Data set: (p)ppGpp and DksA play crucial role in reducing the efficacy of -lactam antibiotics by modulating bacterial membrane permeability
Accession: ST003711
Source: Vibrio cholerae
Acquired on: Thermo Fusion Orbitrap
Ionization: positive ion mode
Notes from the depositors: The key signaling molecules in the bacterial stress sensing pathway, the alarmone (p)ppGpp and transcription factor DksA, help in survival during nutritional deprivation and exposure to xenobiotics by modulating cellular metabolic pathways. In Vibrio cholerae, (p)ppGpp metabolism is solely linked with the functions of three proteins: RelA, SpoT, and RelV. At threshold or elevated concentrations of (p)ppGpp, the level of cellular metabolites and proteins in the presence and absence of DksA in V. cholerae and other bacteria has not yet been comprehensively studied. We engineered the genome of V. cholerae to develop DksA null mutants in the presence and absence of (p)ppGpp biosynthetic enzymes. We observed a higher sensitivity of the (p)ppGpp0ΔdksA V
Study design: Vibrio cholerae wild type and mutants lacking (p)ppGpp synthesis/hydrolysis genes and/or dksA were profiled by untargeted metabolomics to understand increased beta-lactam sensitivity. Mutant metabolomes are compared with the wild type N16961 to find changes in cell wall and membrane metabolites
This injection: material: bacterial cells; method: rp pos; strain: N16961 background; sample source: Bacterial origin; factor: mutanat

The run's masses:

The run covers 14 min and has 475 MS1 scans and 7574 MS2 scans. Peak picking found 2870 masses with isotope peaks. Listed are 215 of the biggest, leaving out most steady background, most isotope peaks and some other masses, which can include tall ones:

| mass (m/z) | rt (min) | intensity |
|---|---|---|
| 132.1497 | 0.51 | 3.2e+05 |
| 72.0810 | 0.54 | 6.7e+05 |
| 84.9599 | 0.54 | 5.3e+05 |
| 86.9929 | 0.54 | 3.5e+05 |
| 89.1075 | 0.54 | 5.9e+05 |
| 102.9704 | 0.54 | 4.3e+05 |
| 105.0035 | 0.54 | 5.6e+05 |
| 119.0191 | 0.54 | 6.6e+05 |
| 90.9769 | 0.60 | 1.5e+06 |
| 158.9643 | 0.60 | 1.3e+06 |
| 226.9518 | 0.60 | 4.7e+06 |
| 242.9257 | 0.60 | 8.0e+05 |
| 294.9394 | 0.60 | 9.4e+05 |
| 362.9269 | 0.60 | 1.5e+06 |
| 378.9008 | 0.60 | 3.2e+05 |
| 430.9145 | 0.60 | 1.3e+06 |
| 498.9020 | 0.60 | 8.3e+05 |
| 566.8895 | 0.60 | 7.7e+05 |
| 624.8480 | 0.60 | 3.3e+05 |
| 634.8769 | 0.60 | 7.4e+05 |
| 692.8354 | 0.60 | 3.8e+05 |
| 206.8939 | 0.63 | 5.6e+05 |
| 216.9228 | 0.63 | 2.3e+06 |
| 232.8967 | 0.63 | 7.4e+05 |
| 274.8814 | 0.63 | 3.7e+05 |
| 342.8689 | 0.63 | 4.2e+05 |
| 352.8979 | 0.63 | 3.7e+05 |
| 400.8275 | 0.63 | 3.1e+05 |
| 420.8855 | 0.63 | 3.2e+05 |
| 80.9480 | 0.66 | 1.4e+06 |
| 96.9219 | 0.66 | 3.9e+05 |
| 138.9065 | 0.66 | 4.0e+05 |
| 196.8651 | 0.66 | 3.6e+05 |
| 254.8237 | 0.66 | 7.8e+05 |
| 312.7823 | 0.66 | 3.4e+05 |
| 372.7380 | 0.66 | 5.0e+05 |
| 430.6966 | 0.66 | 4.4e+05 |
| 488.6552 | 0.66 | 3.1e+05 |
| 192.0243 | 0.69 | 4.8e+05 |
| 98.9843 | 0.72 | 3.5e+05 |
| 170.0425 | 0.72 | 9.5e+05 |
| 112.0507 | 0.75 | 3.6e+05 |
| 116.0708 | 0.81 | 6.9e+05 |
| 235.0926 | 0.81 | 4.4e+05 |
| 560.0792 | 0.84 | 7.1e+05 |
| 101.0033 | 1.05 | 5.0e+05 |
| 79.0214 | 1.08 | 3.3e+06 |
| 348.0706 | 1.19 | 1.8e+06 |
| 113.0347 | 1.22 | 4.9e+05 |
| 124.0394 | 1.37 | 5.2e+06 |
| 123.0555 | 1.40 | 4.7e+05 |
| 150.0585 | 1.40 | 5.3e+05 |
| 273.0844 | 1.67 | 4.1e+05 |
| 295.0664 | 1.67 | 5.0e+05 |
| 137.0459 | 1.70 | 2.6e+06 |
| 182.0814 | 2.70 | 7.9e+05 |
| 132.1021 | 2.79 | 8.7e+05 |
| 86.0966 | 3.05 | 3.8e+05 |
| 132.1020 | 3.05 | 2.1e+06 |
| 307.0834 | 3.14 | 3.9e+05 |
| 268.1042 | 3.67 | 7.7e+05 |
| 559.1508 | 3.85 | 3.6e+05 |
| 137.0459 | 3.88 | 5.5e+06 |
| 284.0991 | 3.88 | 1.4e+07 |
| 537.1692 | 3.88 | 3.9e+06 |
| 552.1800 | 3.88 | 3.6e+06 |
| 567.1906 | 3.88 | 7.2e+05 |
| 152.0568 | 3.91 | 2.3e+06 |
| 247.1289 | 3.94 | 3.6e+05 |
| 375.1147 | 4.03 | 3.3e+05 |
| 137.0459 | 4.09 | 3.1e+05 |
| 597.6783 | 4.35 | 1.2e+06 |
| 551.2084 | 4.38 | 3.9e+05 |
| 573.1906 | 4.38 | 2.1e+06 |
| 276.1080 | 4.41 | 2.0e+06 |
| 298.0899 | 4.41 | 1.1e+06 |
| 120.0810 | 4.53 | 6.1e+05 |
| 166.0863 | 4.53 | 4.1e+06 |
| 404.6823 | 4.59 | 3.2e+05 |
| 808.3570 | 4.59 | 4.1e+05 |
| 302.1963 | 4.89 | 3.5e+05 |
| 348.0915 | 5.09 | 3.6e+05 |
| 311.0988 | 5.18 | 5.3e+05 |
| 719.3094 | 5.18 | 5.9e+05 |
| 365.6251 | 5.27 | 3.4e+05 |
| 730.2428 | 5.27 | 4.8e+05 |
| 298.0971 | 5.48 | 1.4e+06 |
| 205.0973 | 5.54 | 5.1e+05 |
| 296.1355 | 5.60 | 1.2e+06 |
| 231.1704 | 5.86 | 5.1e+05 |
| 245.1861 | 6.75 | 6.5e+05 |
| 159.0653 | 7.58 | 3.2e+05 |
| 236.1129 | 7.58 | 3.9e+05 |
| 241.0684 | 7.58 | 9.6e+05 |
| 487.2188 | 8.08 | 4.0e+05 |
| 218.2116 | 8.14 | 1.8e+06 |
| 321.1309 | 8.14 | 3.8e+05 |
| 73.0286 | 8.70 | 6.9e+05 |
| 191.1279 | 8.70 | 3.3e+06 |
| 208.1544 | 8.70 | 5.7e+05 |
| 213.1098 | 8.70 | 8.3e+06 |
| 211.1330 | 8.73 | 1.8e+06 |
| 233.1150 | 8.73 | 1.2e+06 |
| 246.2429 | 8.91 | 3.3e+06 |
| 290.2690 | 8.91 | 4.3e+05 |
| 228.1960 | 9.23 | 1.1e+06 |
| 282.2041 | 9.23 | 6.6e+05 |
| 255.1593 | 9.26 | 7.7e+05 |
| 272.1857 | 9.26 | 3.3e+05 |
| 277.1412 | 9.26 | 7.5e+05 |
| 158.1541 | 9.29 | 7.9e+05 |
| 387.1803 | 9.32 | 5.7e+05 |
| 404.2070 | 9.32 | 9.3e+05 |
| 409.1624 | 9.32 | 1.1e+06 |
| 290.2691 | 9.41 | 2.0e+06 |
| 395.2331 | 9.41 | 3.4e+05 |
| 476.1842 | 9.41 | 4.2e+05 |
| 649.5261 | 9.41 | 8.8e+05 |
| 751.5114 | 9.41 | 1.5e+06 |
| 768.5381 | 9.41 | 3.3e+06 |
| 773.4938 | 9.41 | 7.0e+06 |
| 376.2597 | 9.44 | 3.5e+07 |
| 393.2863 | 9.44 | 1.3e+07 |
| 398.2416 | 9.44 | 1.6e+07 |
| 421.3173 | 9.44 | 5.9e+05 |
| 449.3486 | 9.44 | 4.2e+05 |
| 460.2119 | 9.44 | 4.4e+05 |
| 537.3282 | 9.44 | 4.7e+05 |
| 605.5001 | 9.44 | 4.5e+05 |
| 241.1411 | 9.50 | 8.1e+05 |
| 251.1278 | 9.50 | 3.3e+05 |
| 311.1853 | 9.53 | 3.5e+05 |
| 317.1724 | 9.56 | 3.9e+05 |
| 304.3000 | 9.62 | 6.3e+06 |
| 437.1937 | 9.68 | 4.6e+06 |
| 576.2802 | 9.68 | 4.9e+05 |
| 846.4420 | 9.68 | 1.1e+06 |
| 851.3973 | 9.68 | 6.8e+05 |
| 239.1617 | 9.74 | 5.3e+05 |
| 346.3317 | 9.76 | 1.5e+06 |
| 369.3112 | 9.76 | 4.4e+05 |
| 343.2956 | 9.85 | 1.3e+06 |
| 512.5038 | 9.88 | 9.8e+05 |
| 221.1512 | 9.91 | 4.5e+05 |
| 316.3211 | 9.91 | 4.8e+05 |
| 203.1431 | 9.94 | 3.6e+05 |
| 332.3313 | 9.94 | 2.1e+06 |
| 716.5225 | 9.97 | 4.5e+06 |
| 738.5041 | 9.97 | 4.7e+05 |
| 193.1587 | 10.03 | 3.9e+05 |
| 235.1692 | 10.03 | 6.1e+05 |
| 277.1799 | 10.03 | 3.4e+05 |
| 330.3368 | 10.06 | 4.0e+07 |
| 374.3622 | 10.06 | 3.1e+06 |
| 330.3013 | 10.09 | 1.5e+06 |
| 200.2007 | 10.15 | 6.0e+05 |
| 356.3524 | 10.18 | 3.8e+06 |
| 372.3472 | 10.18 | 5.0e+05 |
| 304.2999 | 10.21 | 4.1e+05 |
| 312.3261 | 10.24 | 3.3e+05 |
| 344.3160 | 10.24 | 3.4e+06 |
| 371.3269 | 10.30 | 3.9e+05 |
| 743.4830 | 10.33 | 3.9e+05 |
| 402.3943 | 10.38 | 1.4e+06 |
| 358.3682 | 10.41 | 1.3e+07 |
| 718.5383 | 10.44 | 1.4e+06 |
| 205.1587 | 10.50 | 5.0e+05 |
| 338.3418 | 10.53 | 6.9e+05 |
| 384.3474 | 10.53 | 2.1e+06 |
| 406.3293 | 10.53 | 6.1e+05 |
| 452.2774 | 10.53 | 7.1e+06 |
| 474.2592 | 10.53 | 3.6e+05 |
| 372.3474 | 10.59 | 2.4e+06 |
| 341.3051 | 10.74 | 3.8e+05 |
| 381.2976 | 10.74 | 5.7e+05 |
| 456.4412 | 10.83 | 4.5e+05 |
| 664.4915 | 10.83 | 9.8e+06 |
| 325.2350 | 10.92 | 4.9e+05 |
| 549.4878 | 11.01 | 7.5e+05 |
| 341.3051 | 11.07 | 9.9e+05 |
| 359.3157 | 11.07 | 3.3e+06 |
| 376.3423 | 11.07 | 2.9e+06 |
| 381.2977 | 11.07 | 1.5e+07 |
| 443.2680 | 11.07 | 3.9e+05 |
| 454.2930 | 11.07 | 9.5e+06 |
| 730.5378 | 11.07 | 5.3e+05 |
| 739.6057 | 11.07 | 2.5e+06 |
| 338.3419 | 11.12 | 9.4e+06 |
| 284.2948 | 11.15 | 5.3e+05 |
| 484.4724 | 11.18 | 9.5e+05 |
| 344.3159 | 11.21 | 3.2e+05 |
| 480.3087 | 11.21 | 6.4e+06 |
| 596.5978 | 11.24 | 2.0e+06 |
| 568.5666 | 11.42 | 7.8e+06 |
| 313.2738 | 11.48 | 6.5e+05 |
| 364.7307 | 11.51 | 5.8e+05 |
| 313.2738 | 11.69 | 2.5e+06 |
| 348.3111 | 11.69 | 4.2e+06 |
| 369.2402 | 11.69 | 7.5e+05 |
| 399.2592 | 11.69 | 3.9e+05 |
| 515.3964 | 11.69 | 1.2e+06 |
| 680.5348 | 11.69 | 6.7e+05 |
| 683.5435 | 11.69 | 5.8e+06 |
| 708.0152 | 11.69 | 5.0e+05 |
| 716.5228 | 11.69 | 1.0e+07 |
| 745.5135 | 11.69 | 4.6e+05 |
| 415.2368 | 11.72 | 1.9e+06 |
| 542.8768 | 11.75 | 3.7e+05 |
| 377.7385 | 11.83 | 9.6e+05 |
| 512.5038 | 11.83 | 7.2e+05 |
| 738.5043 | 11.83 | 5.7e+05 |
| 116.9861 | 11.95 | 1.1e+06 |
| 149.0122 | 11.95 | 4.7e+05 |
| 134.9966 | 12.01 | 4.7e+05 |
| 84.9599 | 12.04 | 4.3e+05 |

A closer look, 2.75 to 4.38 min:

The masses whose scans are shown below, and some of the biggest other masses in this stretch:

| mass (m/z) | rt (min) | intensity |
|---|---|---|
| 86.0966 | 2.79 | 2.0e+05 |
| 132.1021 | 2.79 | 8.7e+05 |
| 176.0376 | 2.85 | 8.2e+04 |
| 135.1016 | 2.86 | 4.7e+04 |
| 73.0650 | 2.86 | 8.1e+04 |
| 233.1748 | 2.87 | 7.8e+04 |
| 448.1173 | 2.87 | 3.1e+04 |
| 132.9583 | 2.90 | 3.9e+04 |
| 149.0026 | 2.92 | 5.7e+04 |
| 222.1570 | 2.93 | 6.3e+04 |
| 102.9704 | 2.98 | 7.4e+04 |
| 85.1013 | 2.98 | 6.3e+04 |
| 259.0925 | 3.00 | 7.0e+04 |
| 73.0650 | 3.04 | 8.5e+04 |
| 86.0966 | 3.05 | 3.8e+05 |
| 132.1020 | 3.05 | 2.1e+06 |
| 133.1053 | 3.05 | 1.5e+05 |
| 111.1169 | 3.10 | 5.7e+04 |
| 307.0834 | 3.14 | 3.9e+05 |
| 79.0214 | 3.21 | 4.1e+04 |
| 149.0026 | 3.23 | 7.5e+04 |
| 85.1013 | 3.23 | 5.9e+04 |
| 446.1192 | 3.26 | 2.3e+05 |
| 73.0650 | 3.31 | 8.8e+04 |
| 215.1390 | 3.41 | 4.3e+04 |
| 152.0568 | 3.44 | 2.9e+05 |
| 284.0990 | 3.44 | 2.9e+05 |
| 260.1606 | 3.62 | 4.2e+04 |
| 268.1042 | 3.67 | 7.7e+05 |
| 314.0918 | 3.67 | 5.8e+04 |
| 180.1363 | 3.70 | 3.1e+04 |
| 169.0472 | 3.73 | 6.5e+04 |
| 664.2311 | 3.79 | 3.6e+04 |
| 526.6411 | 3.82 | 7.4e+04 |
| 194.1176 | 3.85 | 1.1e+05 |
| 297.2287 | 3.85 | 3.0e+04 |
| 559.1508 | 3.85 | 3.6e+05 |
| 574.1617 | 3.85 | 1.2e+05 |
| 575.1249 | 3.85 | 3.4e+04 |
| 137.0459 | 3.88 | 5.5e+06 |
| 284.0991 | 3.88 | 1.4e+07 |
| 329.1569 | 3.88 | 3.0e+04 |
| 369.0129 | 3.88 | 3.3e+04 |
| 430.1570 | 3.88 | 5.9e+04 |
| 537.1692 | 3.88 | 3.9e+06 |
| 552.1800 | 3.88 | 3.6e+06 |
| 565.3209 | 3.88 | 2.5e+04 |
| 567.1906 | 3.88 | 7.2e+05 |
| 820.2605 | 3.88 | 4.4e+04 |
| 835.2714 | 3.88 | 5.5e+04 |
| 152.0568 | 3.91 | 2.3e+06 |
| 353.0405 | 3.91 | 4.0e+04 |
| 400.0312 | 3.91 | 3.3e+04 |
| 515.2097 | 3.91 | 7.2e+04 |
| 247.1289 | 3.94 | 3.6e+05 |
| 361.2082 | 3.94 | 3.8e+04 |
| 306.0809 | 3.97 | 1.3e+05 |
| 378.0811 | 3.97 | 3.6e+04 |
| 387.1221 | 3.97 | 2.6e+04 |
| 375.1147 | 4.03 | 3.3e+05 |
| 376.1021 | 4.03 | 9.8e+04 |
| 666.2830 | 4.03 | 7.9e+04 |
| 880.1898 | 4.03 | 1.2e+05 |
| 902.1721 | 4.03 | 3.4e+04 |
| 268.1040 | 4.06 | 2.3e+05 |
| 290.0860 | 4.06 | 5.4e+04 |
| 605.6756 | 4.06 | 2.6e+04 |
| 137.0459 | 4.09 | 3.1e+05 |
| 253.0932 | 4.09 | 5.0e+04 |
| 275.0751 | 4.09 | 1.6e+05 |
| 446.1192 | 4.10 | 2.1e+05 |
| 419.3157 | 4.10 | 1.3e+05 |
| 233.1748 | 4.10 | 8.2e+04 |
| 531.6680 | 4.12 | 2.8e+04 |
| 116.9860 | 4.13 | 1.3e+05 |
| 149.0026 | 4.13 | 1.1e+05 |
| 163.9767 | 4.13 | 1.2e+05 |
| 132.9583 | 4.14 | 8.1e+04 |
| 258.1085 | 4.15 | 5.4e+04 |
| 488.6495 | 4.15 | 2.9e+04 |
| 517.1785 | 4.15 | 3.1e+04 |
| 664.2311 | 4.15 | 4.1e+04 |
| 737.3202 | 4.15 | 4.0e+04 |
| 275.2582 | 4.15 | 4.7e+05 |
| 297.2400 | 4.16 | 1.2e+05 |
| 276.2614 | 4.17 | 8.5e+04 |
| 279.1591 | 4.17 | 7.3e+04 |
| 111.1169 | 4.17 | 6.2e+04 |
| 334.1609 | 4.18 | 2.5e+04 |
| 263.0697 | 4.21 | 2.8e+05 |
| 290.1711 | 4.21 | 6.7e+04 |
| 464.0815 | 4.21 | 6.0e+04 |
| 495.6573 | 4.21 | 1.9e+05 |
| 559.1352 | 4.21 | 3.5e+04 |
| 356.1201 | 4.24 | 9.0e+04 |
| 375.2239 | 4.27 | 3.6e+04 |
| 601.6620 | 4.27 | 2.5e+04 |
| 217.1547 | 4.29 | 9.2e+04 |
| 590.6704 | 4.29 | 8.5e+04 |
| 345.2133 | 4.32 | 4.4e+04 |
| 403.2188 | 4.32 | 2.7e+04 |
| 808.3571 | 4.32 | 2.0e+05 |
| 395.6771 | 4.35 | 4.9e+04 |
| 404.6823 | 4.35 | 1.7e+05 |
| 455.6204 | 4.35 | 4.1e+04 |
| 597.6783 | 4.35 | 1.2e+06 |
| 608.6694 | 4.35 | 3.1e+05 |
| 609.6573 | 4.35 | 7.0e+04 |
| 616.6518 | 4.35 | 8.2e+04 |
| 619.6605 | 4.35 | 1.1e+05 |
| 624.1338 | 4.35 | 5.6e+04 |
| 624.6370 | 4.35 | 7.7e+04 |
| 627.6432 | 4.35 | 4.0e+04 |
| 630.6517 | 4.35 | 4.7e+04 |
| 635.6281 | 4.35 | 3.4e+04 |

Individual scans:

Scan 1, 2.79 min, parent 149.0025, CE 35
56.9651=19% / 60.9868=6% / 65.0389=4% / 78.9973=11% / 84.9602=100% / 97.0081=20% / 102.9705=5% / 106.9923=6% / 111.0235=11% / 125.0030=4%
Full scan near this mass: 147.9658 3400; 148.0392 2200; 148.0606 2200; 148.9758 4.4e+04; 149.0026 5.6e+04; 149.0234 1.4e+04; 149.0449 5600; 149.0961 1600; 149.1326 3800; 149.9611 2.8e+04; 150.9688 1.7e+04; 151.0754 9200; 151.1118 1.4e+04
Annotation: Probably not a sample metabolite as such: calcium adduct ion, CaC5H5N2O+. (p = 0.70) The spectrum may be mixed.

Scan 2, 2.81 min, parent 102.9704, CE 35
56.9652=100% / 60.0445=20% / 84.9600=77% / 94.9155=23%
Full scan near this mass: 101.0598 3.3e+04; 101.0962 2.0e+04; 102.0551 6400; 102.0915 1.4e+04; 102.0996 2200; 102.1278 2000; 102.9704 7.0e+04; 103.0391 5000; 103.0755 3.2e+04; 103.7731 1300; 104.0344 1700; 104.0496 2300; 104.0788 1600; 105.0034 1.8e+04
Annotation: Likely inorganic or metal-containing ion. (p = 0.80)

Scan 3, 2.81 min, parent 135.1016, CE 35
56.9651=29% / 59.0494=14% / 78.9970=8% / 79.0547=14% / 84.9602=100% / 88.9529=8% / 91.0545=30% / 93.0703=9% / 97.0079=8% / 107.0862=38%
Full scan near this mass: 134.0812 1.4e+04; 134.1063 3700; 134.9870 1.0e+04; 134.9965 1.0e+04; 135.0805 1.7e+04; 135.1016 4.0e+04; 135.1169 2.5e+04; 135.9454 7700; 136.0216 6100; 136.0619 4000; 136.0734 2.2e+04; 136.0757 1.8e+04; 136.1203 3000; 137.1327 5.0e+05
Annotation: Best ion formula, uncertain: C6H15O3+. Some main peaks are unassigned, so the spectrum may be mixed. The spectrum may be mixed.

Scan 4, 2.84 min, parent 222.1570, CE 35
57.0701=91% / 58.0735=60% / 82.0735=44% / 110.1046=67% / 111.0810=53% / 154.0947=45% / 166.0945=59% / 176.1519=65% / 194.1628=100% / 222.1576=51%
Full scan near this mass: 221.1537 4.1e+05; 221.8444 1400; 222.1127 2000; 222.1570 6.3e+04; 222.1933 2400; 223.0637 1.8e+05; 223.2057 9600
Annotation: The ion is C14H21O2+. What was isolated is the M+1 isotope of that ion.

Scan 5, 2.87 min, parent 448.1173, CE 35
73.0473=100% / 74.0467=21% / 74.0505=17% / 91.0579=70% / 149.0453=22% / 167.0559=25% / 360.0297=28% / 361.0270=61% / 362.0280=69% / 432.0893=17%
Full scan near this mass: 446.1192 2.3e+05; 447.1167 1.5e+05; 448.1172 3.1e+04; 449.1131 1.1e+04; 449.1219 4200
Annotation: Likely metal adduct ion. (p = 0.89)

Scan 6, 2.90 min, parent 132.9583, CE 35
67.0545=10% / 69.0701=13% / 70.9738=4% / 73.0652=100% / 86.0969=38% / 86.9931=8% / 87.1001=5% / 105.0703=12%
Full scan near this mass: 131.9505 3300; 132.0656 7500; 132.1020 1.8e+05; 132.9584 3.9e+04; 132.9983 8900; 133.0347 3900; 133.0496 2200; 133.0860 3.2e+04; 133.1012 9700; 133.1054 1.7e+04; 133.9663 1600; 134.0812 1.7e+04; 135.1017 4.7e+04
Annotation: No annotation. The spectrum may be mixed.

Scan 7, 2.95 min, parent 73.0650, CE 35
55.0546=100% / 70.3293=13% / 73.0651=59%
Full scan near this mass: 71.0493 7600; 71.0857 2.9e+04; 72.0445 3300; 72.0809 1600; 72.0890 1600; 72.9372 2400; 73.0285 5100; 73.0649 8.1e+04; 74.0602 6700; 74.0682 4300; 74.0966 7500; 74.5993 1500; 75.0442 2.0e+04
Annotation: Likely formula C4H8O ([M+H]+, ion C4H9O+). A better scan would help confirm this. (p = 0.88).
Peak formulas, by exact mass:
55.0546 C4H7+ (H2O lost)
73.0651 precursor
Structure candidates for C4H8O [M+H]+, most likely first:
2-methylpropanal, CC(C)C=O (0.24)
Butanone, CCC(C)=O (0.13)
Butanal, CCCC=O (0.11)
Tetrahydrofuran, C1CCOC1 (0.05)
something else (0.47)

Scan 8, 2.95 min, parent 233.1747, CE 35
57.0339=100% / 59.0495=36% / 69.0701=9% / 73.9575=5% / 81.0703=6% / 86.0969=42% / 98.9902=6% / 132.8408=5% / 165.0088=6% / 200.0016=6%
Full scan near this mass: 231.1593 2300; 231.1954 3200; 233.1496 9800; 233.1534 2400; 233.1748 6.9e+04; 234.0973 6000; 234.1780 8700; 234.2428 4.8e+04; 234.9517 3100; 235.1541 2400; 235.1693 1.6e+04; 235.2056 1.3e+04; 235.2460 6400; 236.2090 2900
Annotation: By mass alone: 86.0969 C5H12N+, 69.0701 C5H9+, 59.0495 C3H7O+, 57.0339 C3H5O+.

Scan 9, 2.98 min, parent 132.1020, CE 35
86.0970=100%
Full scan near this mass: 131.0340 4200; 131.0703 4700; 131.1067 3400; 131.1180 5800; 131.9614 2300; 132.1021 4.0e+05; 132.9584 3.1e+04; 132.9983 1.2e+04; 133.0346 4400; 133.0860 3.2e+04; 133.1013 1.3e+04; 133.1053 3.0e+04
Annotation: Likely formula C6H13NO2 ([M+H]+, ion C6H14NO2+). (p = 0.99). Likely class: Carboxylic acids and derivatives.
Peak formulas, by exact mass:
86.0970 C5H12N+ (CH2O2 lost)
Structure candidates for C6H13NO2 [M+H]+, most likely first:
Leucine, CC(C)CC(N)C(=O)O (0.47)
Isoleucine, CCC(C)C(N)C(=O)O (0.12)
Norleucine, CCCCC(N)C(=O)O (0.03)
something else (0.38)

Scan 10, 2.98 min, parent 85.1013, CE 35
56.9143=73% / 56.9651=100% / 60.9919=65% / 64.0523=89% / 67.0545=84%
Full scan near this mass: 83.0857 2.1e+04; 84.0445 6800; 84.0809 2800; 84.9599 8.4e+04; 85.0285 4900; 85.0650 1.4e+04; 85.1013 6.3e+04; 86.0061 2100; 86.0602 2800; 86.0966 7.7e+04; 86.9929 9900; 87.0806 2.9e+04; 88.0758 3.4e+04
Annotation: Best ion formula, uncertain: C6H13+. Some main peaks are unassigned, so the spectrum may be mixed. The spectrum may be mixed.

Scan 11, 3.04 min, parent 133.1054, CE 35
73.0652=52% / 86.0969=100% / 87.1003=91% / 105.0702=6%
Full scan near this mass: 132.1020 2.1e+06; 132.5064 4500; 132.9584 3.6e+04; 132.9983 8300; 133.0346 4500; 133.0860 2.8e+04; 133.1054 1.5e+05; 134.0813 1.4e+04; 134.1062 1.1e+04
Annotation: Likely formula C6H13NO2 ([M+H]+, ion C6H14NO2+). (p = 0.92) Likely class: Carboxylic acids and derivatives. What was isolated is the M+1 isotope of that ion.

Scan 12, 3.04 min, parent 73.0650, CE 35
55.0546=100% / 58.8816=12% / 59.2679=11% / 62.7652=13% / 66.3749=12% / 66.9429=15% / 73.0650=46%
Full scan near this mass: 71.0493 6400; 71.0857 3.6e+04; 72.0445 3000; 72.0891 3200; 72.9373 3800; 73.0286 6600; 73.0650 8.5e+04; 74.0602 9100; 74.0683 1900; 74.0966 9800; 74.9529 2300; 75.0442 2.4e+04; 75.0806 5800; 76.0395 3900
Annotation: Likely formula C4H8O ([M+H]+, ion C4H9O+). A better scan would help confirm this. (p = 0.89).
Peak formulas, by exact mass:
55.0546 C4H7+ (H2O lost)
73.0650 precursor
Structure candidates for C4H8O [M+H]+, most likely first:
Butanone, CCC(C)=O (0.29)
2-methylpropanal, CC(C)C=O (0.08)
3-Buten-1-ol, C=CCCO (0.06)
Cyclobutanol, OC1CCC1 (0.05)
something else (0.52)

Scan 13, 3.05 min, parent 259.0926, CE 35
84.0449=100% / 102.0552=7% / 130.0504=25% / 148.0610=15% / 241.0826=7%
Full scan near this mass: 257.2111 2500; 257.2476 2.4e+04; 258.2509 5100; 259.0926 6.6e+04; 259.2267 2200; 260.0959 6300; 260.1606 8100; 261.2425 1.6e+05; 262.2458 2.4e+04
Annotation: Tentatively Glu-glu, NC(CCC(=O)O)C(=O)NC(CCC(=O)O)C(=O)O or a related isomer (C10H16N2O7, [M+H-H2O]+). (p = 0.54). Likely class: Carboxylic acids and derivatives.
Peak formulas, by exact mass:
84.0449 C4H6NO+
102.0552 C4H8NO2+
130.0504 C5H8NO3+
148.0610 C5H10NO4+
241.0826 C10H13N2O5+ (H2O lost)

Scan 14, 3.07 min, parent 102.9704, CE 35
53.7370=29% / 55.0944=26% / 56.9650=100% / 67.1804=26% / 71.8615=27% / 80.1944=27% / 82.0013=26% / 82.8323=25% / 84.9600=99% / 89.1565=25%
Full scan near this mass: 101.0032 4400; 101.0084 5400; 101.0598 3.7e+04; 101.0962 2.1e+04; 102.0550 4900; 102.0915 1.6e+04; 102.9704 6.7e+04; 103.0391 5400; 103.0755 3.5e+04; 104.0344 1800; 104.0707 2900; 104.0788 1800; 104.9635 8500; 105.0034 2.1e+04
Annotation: Likely inorganic or metal-containing ion. A better scan would help confirm this. (p = 0.78)

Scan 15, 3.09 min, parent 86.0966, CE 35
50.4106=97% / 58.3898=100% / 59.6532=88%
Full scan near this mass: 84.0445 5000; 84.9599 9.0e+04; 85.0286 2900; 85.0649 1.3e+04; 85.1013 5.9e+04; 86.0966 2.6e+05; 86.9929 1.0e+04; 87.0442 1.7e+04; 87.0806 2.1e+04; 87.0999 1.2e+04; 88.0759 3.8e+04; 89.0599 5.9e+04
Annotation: Elutes with scan 9, whose fragments include this mass, so it may be a piece broken off in the ion source. Without that clue: The ion is C5H12N+. Possibly formed in the source. Some main peaks are unassigned, so the spectrum may be mixed.

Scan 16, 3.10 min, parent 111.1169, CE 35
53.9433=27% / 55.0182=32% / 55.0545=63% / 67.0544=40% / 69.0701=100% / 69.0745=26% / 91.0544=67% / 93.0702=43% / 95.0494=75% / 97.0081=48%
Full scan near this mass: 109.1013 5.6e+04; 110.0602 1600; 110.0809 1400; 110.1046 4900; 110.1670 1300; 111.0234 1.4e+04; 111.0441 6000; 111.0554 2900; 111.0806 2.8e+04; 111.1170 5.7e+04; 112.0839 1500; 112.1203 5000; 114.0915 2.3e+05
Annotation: The ion is C8H15+.

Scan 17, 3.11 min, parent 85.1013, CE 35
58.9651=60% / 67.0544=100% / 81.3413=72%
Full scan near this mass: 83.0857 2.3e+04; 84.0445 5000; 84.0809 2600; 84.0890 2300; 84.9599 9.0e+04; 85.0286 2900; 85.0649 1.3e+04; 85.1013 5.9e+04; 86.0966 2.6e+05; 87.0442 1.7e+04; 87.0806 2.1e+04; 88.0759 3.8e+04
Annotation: Best ion formula, uncertain: C6H13+. A better scan would help confirm this. Some main peaks are unassigned, so the spectrum may be mixed. The spectrum may be mixed.

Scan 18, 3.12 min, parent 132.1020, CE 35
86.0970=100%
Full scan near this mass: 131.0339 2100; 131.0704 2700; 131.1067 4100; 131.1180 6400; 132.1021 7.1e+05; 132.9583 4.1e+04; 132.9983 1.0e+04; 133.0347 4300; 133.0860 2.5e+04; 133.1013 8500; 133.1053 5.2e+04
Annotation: Likely formula C6H13NO2 ([M+H]+, ion C6H14NO2+). (p = 0.99). Likely class: Carboxylic acids and derivatives.
Peak formulas, by exact mass:
86.0970 C5H12N+ (CH2O2 lost)
Structure candidates for C6H13NO2 [M+H]+, most likely first:
Leucine, CC(C)CC(N)C(=O)O (0.47)
Isoleucine, CCC(C)C(N)C(=O)O (0.12)
Norleucine, CCCCC(N)C(=O)O (0.03)
something else (0.38)

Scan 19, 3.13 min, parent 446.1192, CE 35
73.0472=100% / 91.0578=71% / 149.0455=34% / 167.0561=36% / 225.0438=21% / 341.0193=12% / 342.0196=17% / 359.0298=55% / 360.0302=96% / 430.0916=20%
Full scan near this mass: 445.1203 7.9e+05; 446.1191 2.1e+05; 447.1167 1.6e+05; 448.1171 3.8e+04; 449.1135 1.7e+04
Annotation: Likely siloxane background ion. (p = 0.95)

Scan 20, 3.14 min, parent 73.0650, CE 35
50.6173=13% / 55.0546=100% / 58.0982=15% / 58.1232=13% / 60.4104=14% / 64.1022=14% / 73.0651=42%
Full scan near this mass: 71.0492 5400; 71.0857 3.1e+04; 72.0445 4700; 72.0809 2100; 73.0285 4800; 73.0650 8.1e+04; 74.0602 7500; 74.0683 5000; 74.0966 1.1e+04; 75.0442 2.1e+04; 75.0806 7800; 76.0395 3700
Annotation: Likely formula C4H8O ([M+H]+, ion C4H9O+). A better scan would help confirm this. (p = 0.90).
Peak formulas, by exact mass:
55.0546 C4H7+ (H2O lost)
73.0651 precursor
Structure candidates for C4H8O [M+H]+, most likely first:
Butanone, CCC(C)=O (0.28)
2-methylpropanal, CC(C)C=O (0.12)
Tetrahydrofuran, C1CCOC1 (0.06)
3-Buten-1-ol, C=CCCO (0.05)
Cyclobutanol, OC1CCC1 (0.03)
something else (0.46)

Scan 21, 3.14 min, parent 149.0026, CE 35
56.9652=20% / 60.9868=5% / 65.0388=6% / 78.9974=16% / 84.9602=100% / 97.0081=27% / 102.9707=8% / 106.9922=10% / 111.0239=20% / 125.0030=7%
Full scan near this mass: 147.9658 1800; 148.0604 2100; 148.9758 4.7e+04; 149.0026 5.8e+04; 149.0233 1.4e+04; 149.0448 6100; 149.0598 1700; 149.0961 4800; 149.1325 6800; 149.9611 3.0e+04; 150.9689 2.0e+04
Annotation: Probably not a sample metabolite as such: calcium adduct ion, CaC5H5N2O+. (p = 0.70) The spectrum may be mixed.

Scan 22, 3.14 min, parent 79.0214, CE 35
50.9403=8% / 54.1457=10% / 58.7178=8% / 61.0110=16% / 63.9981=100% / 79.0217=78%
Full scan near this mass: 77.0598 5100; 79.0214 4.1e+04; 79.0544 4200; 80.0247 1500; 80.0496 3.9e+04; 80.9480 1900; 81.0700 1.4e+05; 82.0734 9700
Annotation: [M+H]+ of C2H6OS; probably Dimethyl sulfoxide, C[S+](C)[O-] or a near isomer. (p = 0.82).
Peak formulas, by exact mass:
61.0110 C2H5S+ (H2O lost)
79.0217 precursor
Structure candidates for C2H6OS [M+H]+, most likely first:
Dimethyl sulfoxide, C[S+](C)[O-] (0.40)
2-Mercaptoethanol, OCCS (0.13)
something else (0.47)

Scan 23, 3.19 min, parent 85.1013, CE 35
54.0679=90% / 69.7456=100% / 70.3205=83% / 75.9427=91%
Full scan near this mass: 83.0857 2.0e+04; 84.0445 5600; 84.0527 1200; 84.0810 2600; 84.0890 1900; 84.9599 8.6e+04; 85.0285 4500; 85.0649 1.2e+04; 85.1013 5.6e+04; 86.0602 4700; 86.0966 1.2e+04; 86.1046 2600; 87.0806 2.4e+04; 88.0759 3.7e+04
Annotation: Best ion formula, uncertain: C6H13+. A better scan would help confirm this. Some main peaks are unassigned, so the spectrum may be mixed. The spectrum may be mixed.

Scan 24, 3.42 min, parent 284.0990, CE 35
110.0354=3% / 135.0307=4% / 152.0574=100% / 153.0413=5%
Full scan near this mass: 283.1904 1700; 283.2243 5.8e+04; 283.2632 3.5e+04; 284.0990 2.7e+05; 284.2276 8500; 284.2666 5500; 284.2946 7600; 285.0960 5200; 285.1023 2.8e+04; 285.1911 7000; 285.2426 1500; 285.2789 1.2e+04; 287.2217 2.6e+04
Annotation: C10H13N5O5, seen as [M+H]+. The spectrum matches Guanosine, Nc1nc(=O)c2ncn(C3OC(CO)C(O)C3O)c2[nH]1 (MSI level 2). Class: Nucleosides, nucleotides, and analogues > Purine nucleosides.
Peak formulas, by exact mass:
110.0354 C4H4N3O+
135.0307 C5H3N4O+
152.0574 C5H6N5O+ protonated guanine
153.0413 C5H5N4O2+

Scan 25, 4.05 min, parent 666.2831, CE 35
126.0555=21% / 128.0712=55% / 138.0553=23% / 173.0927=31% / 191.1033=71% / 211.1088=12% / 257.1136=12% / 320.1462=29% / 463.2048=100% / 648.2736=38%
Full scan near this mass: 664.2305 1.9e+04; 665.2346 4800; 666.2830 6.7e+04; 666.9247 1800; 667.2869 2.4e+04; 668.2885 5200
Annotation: Likely formula C26H43N5O15 ([M+H]+, ion C26H44N5O15+). (p = 0.99).
Peak formulas, by exact mass:
126.0555 C6H8NO2+
128.0712 C6H10NO2+
138.0553 C7H8NO2+
173.0927 C7H13N2O3+
191.1033 C7H15N2O4+
211.1088 C10H15N2O3+
257.1136 C11H17N2O5+
320.1462 C12H22N3O7+
648.2736 C26H42N5O14+ (H2O lost)
Structure candidates for C26H43N5O15 [M+H]+, most likely first:
CC(=O)NC1C(O)OC(CO)C(O)C1OC(C)C(=O)NC(C)C(=O)NC(CCC(=O)NC(CCCC(N)C(=O)O)C(=O)O)C(=O)O (0.43)
CC(=O)NC(C=O)C(OC(C)C(=O)NC(C)C(=O)NC(CCC(=O)NC(CCCC(N)C(=O)O)C(=O)O)C(=O)O)C(O)C(O)CO (0.14)
CC(=O)NC1C(O)OC(CO)C(OC(C)C(=O)NC(C)C(=O)NC(CCC(=O)NC(CCCC(N)C(=O)O)C(=O)O)C(=O)O)C1O (0.04)
something else (0.39)

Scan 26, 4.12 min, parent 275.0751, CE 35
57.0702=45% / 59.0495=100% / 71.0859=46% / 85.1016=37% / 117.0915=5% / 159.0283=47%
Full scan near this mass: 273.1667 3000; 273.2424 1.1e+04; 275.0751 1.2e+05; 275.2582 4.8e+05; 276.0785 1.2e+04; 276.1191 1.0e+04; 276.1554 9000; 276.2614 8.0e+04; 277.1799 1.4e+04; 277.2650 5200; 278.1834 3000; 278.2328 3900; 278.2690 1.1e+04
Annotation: Tentatively Deoxyinosine, O=c1[nH]cnc2c1ncn2C1CC(O)C(CO)O1 or a related isomer (C10H12N4O4, [M+Na]+). (p = 0.54) The spectrum may be mixed.
Peak formulas, by exact mass:
57.0702 C4H9+
59.0495 C3H7O+
159.0283 C5H4N4NaO+
Structure candidates for C10H12N4O4 [M+Na]+, most likely first:
Deoxyinosine, O=c1[nH]cnc2c1ncn2C1CC(O)C(CO)O1 (0.38)
something else (0.62)

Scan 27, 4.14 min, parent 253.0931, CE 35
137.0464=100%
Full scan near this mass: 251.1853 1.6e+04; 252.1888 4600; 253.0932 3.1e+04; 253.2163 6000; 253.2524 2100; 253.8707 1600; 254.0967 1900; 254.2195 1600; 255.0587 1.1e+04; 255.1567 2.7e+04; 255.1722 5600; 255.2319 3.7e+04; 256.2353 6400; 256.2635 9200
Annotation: Elutes with scan 26, and together they fit one molecule, C10H12N4O4, as [M+Na]+ there and [M+H]+ here. So this ion is probably C10H13N4O4+.
Peak formulas, by exact mass:
137.0464 C5H5N4O+

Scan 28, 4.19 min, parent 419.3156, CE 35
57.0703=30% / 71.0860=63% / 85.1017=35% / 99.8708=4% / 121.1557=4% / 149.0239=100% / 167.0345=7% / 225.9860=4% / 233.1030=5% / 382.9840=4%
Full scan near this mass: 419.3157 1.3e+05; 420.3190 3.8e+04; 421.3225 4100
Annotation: Formula only (level 4): C26H42O4, [M+H]+.
Peak formulas, by exact mass:
57.0703 C4H9+
71.0860 C5H11+
85.1017 C6H13+
149.0239 C8H5O3+
167.0345 C8H7O4+

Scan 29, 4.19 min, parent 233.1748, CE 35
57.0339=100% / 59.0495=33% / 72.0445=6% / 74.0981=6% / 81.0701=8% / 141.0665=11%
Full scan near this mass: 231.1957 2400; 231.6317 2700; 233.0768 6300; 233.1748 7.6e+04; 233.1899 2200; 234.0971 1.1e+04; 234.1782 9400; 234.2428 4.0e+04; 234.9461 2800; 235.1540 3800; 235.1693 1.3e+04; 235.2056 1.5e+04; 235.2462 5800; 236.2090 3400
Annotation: The ion is C12H25O4+. (p = 0.98).
Peak formulas, by exact mass:
57.0339 C3H5O+
59.0495 C3H7O+
81.0701 C6H9+
Structure candidates, most likely first:
C=CCOCC(C)OCC(C)OCC(C)O as [M+H]+ (0.05)
Tetrapropylene glycol, CC(O)COC(C)COC(C)COC(C)CO as [M+H-H2O]+ (0.05)
something else (0.90)

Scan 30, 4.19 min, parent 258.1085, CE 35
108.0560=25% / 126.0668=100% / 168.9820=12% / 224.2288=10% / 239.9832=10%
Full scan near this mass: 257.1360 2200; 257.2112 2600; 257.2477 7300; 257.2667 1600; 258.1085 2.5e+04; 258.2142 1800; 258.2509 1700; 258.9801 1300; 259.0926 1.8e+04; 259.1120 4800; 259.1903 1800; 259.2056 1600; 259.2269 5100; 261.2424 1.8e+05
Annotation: [M+H]+ of C10H15N3O5; probably 5-Methylcytidine, Cc1cn(C2OC(CO)C(O)C2O)c(=O)nc1N or a near isomer. (p = 0.81). Likely class: Pyrimidine nucleosides.
Peak formulas, by exact mass:
108.0560 C5H6N3+
126.0668 C5H8N3O+
Structure candidates for C10H15N3O5 [M+H]+, most likely first:
5-Methylcytidine, Cc1cn(C2OC(CO)C(O)C2O)c(=O)nc1N (0.44)
Cc1cn(C2OC(CO)C(O)C2O)c(N)nc1=O (0.03)
something else (0.53)

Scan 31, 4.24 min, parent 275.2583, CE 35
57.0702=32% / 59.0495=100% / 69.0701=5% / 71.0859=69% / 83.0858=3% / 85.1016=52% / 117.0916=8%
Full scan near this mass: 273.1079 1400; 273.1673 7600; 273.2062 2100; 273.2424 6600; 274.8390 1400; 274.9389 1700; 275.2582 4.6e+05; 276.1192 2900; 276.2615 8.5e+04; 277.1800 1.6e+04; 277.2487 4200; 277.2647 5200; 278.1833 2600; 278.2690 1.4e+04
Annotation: Likely formula C16H34O3 ([M+H]+, ion C16H35O3+). (p = 0.99).
Peak formulas, by exact mass:
57.0702 C4H9+
59.0495 C3H7O+
69.0701 C5H9+
71.0859 C5H11+
85.1016 C6H13+
117.0916 C6H13O2+
Structure candidates for C16H34O3 [M+H]+, most likely first:
1-(1-decoxypropan-2-yloxy)propan-2-ol, CCCCCCCCCCOCC(C)OCC(C)O (0.11)
CC(C)CCCC(C)CCOCC(C)OCC(C)O (in silico) (0.08)
something else (0.81)

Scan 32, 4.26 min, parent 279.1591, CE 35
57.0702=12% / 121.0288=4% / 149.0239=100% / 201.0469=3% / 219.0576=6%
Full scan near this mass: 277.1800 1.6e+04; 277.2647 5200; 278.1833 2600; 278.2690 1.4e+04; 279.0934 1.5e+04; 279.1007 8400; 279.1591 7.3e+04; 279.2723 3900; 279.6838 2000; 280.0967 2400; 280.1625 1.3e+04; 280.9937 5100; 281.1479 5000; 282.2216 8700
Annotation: [M+H]+ of C16H22O4; probably Dibutyl phthalate, CCCCOC(=O)c1ccccc1C(=O)OCCCC or a near isomer. (p = 0.82).
Peak formulas, by exact mass:
57.0702 C4H9+
121.0288 C7H5O2+
149.0239 C8H5O3+

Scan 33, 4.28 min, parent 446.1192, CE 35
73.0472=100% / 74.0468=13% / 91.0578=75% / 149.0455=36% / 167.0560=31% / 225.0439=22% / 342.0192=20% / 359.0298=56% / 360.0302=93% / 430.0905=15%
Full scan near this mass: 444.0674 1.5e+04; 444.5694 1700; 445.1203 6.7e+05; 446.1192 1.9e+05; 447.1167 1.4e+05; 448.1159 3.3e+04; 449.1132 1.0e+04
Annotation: Likely siloxane background ion. (p = 0.95)

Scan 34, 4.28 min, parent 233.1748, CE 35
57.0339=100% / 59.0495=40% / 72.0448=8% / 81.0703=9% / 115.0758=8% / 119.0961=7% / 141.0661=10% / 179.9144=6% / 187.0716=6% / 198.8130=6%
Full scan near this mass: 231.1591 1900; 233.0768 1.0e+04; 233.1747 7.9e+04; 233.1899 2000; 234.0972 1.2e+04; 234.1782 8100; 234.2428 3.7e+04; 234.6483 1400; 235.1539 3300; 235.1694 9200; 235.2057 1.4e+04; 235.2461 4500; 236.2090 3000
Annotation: The ion is C12H25O4+. (p = 0.98).
Peak formulas, by exact mass:
57.0339 C3H5O+
59.0495 C3H7O+
81.0703 C6H9+
115.0758 C6H11O2+
Structure candidates, most likely first:
C=CCOCC(C)OCC(C)OCC(C)O as [M+H]+ (0.05)
Tetrapropylene glycol, CC(O)COC(C)COC(C)COC(C)CO as [M+H-H2O]+ (0.05)
something else (0.90)

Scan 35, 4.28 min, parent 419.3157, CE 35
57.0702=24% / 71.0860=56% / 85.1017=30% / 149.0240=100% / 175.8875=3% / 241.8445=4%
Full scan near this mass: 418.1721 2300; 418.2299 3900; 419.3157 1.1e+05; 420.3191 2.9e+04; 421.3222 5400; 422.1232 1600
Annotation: C26H43O4+ fits the precursor's mass; [M+H]+ of C26H42O4. Structure not assigned.
Peak formulas, by exact mass:
57.0702 C4H9+
71.0860 C5H11+
85.1017 C6H13+
149.0240 C8H5O3+

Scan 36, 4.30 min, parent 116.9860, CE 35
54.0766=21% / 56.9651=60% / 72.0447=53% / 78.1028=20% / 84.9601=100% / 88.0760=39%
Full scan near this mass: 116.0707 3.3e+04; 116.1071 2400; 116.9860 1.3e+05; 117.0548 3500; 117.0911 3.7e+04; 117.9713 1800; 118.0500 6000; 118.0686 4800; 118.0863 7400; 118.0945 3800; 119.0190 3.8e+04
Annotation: Likely inorganic or metal-containing ion. A better scan would help confirm this. (p = 0.78)

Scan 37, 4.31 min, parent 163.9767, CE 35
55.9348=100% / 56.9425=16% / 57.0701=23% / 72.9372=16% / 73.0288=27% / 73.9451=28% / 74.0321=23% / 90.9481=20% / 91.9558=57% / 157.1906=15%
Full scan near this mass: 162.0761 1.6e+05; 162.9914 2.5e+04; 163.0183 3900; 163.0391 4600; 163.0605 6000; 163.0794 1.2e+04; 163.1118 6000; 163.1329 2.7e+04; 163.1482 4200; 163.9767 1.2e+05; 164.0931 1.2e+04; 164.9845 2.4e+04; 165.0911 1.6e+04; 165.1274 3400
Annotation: Likely inorganic or metal-containing ion. (p = 0.80)

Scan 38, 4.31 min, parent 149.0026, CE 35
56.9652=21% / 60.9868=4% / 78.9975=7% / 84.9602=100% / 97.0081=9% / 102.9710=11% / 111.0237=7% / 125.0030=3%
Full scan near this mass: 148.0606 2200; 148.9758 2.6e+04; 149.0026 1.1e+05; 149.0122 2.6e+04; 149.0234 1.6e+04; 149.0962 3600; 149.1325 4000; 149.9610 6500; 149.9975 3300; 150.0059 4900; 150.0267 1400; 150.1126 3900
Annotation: Probably not a sample metabolite as such: calcium adduct ion, CaC5H5N2O+. (p = 0.70)

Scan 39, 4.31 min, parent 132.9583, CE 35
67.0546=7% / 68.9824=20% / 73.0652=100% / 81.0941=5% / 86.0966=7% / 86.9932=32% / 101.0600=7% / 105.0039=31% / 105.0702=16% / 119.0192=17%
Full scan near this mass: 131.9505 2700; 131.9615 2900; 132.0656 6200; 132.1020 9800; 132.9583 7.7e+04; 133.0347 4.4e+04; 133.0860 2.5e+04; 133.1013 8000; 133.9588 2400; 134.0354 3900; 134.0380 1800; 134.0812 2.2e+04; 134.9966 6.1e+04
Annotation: No confident match or formula. The spectrum may be mixed.

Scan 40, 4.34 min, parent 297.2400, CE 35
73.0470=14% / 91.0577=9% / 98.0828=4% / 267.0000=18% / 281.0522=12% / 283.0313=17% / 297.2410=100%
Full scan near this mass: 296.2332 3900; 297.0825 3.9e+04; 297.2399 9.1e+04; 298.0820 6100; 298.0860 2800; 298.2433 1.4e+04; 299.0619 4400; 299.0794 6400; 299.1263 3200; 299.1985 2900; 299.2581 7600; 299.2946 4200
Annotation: The ion is C16H34NaO3+. This ion alone may not settle the call.

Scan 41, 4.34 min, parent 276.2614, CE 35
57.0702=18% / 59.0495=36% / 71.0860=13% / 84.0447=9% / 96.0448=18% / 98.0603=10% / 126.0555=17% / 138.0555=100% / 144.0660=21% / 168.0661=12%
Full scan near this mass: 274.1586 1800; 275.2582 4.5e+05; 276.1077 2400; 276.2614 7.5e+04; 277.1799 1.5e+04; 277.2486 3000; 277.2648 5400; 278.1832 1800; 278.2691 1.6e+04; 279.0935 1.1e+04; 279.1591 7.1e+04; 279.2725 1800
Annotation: The ion is C16H35O3+. What was isolated is the M+1 isotope of that ion.

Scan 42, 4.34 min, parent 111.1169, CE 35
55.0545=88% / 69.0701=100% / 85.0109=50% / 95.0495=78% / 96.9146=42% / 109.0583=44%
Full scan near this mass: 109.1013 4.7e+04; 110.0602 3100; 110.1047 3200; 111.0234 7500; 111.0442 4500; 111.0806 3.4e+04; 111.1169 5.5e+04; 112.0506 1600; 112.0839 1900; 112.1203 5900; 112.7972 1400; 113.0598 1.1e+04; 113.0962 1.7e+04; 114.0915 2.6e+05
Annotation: The ion is C8H15+. A better scan would help confirm this.

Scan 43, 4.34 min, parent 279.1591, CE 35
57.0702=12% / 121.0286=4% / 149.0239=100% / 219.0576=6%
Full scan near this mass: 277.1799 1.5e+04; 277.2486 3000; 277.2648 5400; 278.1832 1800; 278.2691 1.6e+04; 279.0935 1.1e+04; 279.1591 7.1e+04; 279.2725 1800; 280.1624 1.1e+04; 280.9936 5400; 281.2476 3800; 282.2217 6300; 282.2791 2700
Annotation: [M+H]+ of C16H22O4; probably Dibutyl phthalate, CCCCOC(=O)c1ccccc1C(=O)OCCCC or a near isomer. (p = 0.82). Likely class: Benzene and substituted derivatives.
Peak formulas, by exact mass:
57.0702 C4H9+
121.0286 C7H5O2+
149.0239 C8H5O3+

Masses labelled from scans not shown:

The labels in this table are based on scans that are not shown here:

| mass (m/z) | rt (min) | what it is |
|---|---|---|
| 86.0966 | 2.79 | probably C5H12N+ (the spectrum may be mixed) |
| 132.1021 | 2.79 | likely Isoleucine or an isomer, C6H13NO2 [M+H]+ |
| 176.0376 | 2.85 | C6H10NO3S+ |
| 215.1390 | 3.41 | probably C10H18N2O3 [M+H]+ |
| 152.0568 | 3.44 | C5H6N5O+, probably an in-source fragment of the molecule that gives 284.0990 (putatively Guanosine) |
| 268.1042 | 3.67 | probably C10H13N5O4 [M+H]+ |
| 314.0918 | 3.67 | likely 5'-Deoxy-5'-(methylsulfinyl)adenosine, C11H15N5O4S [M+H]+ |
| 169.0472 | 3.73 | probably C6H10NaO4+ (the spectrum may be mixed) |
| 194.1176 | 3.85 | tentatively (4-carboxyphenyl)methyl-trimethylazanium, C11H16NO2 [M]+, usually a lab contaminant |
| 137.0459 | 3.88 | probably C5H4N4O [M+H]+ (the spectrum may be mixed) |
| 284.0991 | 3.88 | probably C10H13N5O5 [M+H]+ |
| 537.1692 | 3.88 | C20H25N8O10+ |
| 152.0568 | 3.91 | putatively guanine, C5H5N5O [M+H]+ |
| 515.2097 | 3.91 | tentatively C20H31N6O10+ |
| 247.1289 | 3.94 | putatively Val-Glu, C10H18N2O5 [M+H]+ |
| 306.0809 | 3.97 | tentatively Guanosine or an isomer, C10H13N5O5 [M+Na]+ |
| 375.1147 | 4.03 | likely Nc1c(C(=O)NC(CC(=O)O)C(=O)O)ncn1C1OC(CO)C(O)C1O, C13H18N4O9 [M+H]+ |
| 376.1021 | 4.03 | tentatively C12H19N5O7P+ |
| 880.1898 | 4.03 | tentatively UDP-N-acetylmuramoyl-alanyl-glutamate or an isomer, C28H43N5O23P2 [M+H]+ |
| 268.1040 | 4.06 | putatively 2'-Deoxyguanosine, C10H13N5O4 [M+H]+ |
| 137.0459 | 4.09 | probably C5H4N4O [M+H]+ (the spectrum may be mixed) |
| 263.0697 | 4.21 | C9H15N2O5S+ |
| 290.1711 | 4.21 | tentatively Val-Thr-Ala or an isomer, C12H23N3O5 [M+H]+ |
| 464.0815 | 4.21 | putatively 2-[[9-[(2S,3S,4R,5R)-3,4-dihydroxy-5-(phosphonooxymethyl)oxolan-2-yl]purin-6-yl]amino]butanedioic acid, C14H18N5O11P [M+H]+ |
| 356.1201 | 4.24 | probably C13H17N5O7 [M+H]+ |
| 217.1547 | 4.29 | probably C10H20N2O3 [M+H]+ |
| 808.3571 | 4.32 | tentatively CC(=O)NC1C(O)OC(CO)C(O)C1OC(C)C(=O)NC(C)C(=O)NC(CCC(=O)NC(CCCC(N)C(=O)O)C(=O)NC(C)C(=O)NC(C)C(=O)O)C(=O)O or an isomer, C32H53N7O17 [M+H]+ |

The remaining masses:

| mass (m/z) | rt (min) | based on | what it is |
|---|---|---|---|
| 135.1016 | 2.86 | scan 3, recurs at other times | tentatively C6H15O3+ (the spectrum may be mixed) (perhaps background, or a peak's tail) |
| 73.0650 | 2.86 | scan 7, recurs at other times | probably C4H8O [M+H]+ (perhaps background, or a peak's tail) |
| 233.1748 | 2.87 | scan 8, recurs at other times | unknown (perhaps background, or a peak's tail) |
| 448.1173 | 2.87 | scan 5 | probably a metal adduct ion |
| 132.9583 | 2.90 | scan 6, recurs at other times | unknown (perhaps background, or a peak's tail) |
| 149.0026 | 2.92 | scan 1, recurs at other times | probably a calcium adduct ion (perhaps background, or a peak's tail) |
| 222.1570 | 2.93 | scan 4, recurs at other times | perhaps an isotope peak of C14H21O2+ (perhaps background, or a peak's tail) |
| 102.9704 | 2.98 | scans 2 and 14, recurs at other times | probably an inorganic or metal-containing ion (perhaps background, or a peak's tail) |
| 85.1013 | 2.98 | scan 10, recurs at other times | tentatively C6H13+ (the spectrum may be mixed) (perhaps background, or a peak's tail) |
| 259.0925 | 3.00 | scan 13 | tentatively Glu-glu or an isomer, C10H16N2O7 [M+H-H2O]+ |
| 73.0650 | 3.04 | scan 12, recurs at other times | probably C4H8O [M+H]+ (perhaps background, or a peak's tail) |
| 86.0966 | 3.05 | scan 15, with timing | C5H12N+, probably an in-source fragment of the molecule that gives 132.1020 (C6H13NO2) |
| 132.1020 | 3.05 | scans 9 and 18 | probably C6H13NO2 [M+H]+ |
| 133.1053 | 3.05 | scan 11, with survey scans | probably an isotope peak of 132.1020 |
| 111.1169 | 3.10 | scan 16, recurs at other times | probably C8H15+ (perhaps background, or a peak's tail) |
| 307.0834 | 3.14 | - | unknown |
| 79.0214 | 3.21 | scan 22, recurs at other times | likely Dimethyl sulfoxide or an isomer, C2H6OS [M+H]+, usually a lab contaminant (perhaps background, or a peak's tail) |
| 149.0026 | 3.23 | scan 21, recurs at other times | probably a calcium adduct ion (perhaps background, or a peak's tail) |
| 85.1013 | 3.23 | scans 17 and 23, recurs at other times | tentatively C6H13+ (the spectrum may be mixed) (perhaps background, or a peak's tail) |
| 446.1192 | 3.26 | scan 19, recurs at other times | probably a siloxane background ion (perhaps background, or a peak's tail) |
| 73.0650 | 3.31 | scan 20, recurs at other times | probably C4H8O [M+H]+ (perhaps background, or a peak's tail) |
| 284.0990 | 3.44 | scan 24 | putatively Guanosine, C10H13N5O5 [M+H]+ |
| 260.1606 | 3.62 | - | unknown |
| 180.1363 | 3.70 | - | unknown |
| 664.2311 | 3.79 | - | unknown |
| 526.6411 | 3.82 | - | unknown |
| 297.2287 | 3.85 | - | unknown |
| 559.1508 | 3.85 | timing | probably [M+Na]+ of the molecule that gives 537.1692 (C20H24N8O10) |
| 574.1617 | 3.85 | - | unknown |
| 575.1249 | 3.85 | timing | probably [M+K]+ of the molecule that gives 537.1692 (C20H24N8O10) |
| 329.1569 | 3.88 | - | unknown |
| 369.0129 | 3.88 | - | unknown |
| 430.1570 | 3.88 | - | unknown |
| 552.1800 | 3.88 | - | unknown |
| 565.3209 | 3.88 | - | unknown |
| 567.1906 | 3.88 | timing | probably [2M+H]+ of the molecule that gives 284.0991 (C10H13N5O5) |
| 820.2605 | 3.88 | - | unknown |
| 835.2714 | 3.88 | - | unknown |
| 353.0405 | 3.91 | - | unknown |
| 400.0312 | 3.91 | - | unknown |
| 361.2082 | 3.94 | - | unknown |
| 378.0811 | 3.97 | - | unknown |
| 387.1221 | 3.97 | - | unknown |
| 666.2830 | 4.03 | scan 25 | probably C26H43N5O15 [M+H]+ |
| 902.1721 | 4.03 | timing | probably [M+Na]+ of the molecule that gives 880.1898 (tentatively UDP-N-acetylmuramoyl-alanyl-glutamate or an isomer) |
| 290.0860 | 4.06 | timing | probably [M+Na]+ of the molecule that gives 268.1040 (putatively 2'-Deoxyguanosine) |
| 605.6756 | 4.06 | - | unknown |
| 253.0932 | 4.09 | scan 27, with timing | probably [M+H]+ of the molecule that gives 275.0751 (tentatively Deoxyinosine or an isomer) |
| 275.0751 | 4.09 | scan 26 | tentatively Deoxyinosine or an isomer, C10H12N4O4 [M+Na]+ (the spectrum may be mixed) |
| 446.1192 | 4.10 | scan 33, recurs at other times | probably a siloxane background ion (perhaps background, or a peak's tail) |
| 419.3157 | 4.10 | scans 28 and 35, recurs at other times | probably C26H42O4 [M+H]+ (perhaps background, or a peak's tail) |
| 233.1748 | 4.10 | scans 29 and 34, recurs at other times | C12H25O4+ (perhaps background, or a peak's tail) |
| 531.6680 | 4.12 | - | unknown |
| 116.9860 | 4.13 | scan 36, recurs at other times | probably an inorganic or metal-containing ion (perhaps background, or a peak's tail) |
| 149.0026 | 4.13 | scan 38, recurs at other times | probably a calcium adduct ion (perhaps background, or a peak's tail) |
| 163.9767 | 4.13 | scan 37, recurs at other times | probably an inorganic or metal-containing ion (perhaps background, or a peak's tail) |
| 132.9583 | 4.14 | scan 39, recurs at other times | unknown (perhaps background, or a peak's tail) |
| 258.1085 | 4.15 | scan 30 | likely 5-Methylcytidine or an isomer, C10H15N3O5 [M+H]+ |
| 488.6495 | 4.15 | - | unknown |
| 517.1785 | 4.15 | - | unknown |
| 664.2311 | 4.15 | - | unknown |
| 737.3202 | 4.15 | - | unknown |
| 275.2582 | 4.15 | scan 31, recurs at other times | probably C16H34O3 [M+H]+ (perhaps background, or a peak's tail) |
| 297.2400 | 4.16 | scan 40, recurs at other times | probably C16H34NaO3+ (perhaps background, or a peak's tail) |
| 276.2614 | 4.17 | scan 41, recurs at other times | perhaps an isotope peak of C16H35O3+ (perhaps background, or a peak's tail) |
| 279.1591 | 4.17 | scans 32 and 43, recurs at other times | likely Dibutyl phthalate or an isomer, C16H22O4 [M+H]+, usually a lab contaminant (perhaps background, or a peak's tail) |
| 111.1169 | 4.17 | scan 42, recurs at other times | probably C8H15+ (perhaps background, or a peak's tail) |
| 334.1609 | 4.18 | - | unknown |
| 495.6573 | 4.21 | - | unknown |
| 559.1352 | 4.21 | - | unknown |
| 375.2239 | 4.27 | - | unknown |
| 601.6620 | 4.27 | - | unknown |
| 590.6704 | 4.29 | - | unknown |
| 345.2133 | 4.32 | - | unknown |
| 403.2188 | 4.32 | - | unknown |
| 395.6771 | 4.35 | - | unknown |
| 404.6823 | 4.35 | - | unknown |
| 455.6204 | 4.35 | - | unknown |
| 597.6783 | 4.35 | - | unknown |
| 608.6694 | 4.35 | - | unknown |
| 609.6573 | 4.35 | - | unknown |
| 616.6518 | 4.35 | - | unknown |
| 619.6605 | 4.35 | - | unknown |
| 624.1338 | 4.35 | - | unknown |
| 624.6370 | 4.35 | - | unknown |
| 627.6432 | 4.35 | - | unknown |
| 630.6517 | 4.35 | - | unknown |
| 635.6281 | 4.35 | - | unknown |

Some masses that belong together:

- At 3.05 min, 2 masses probably come from one molecule, C6H13NO2: 132.1020 [M+H]+ and 86.0966 fragment.
- At 3.44 min, 2 masses probably come from one molecule, putatively Guanosine (C10H13N5O5): 284.0990 [M+H]+ and 152.0568 fragment.
- At 3.88 min, 2 masses probably come from one molecule, C10H13N5O5: 284.0991 [M+H]+ and 567.1906 [2M+H]+.
- At 3.88 min, 3 masses probably come from one molecule, C20H24N8O10: 537.1692 [M+H]+, 559.1508 [M+Na]+ and 575.1249 [M+K]+.
- At 4.03 min, 2 masses probably come from one molecule, tentatively UDP-N-acetylmuramoyl-alanyl-glutamate or an isomer (C28H43N5O23P2): 880.1898 [M+H]+ and 902.1721 [M+Na]+.
- At 4.06 min, 2 masses probably come from one molecule, putatively 2'-Deoxyguanosine (C10H13N5O4): 268.1040 [M+H]+ and 290.0860 [M+Na]+.
- At 4.09 min, 2 masses probably come from one molecule, tentatively Deoxyinosine or an isomer (C10H12N4O4): 275.0751 [M+Na]+ and 253.0932 [M+H]+.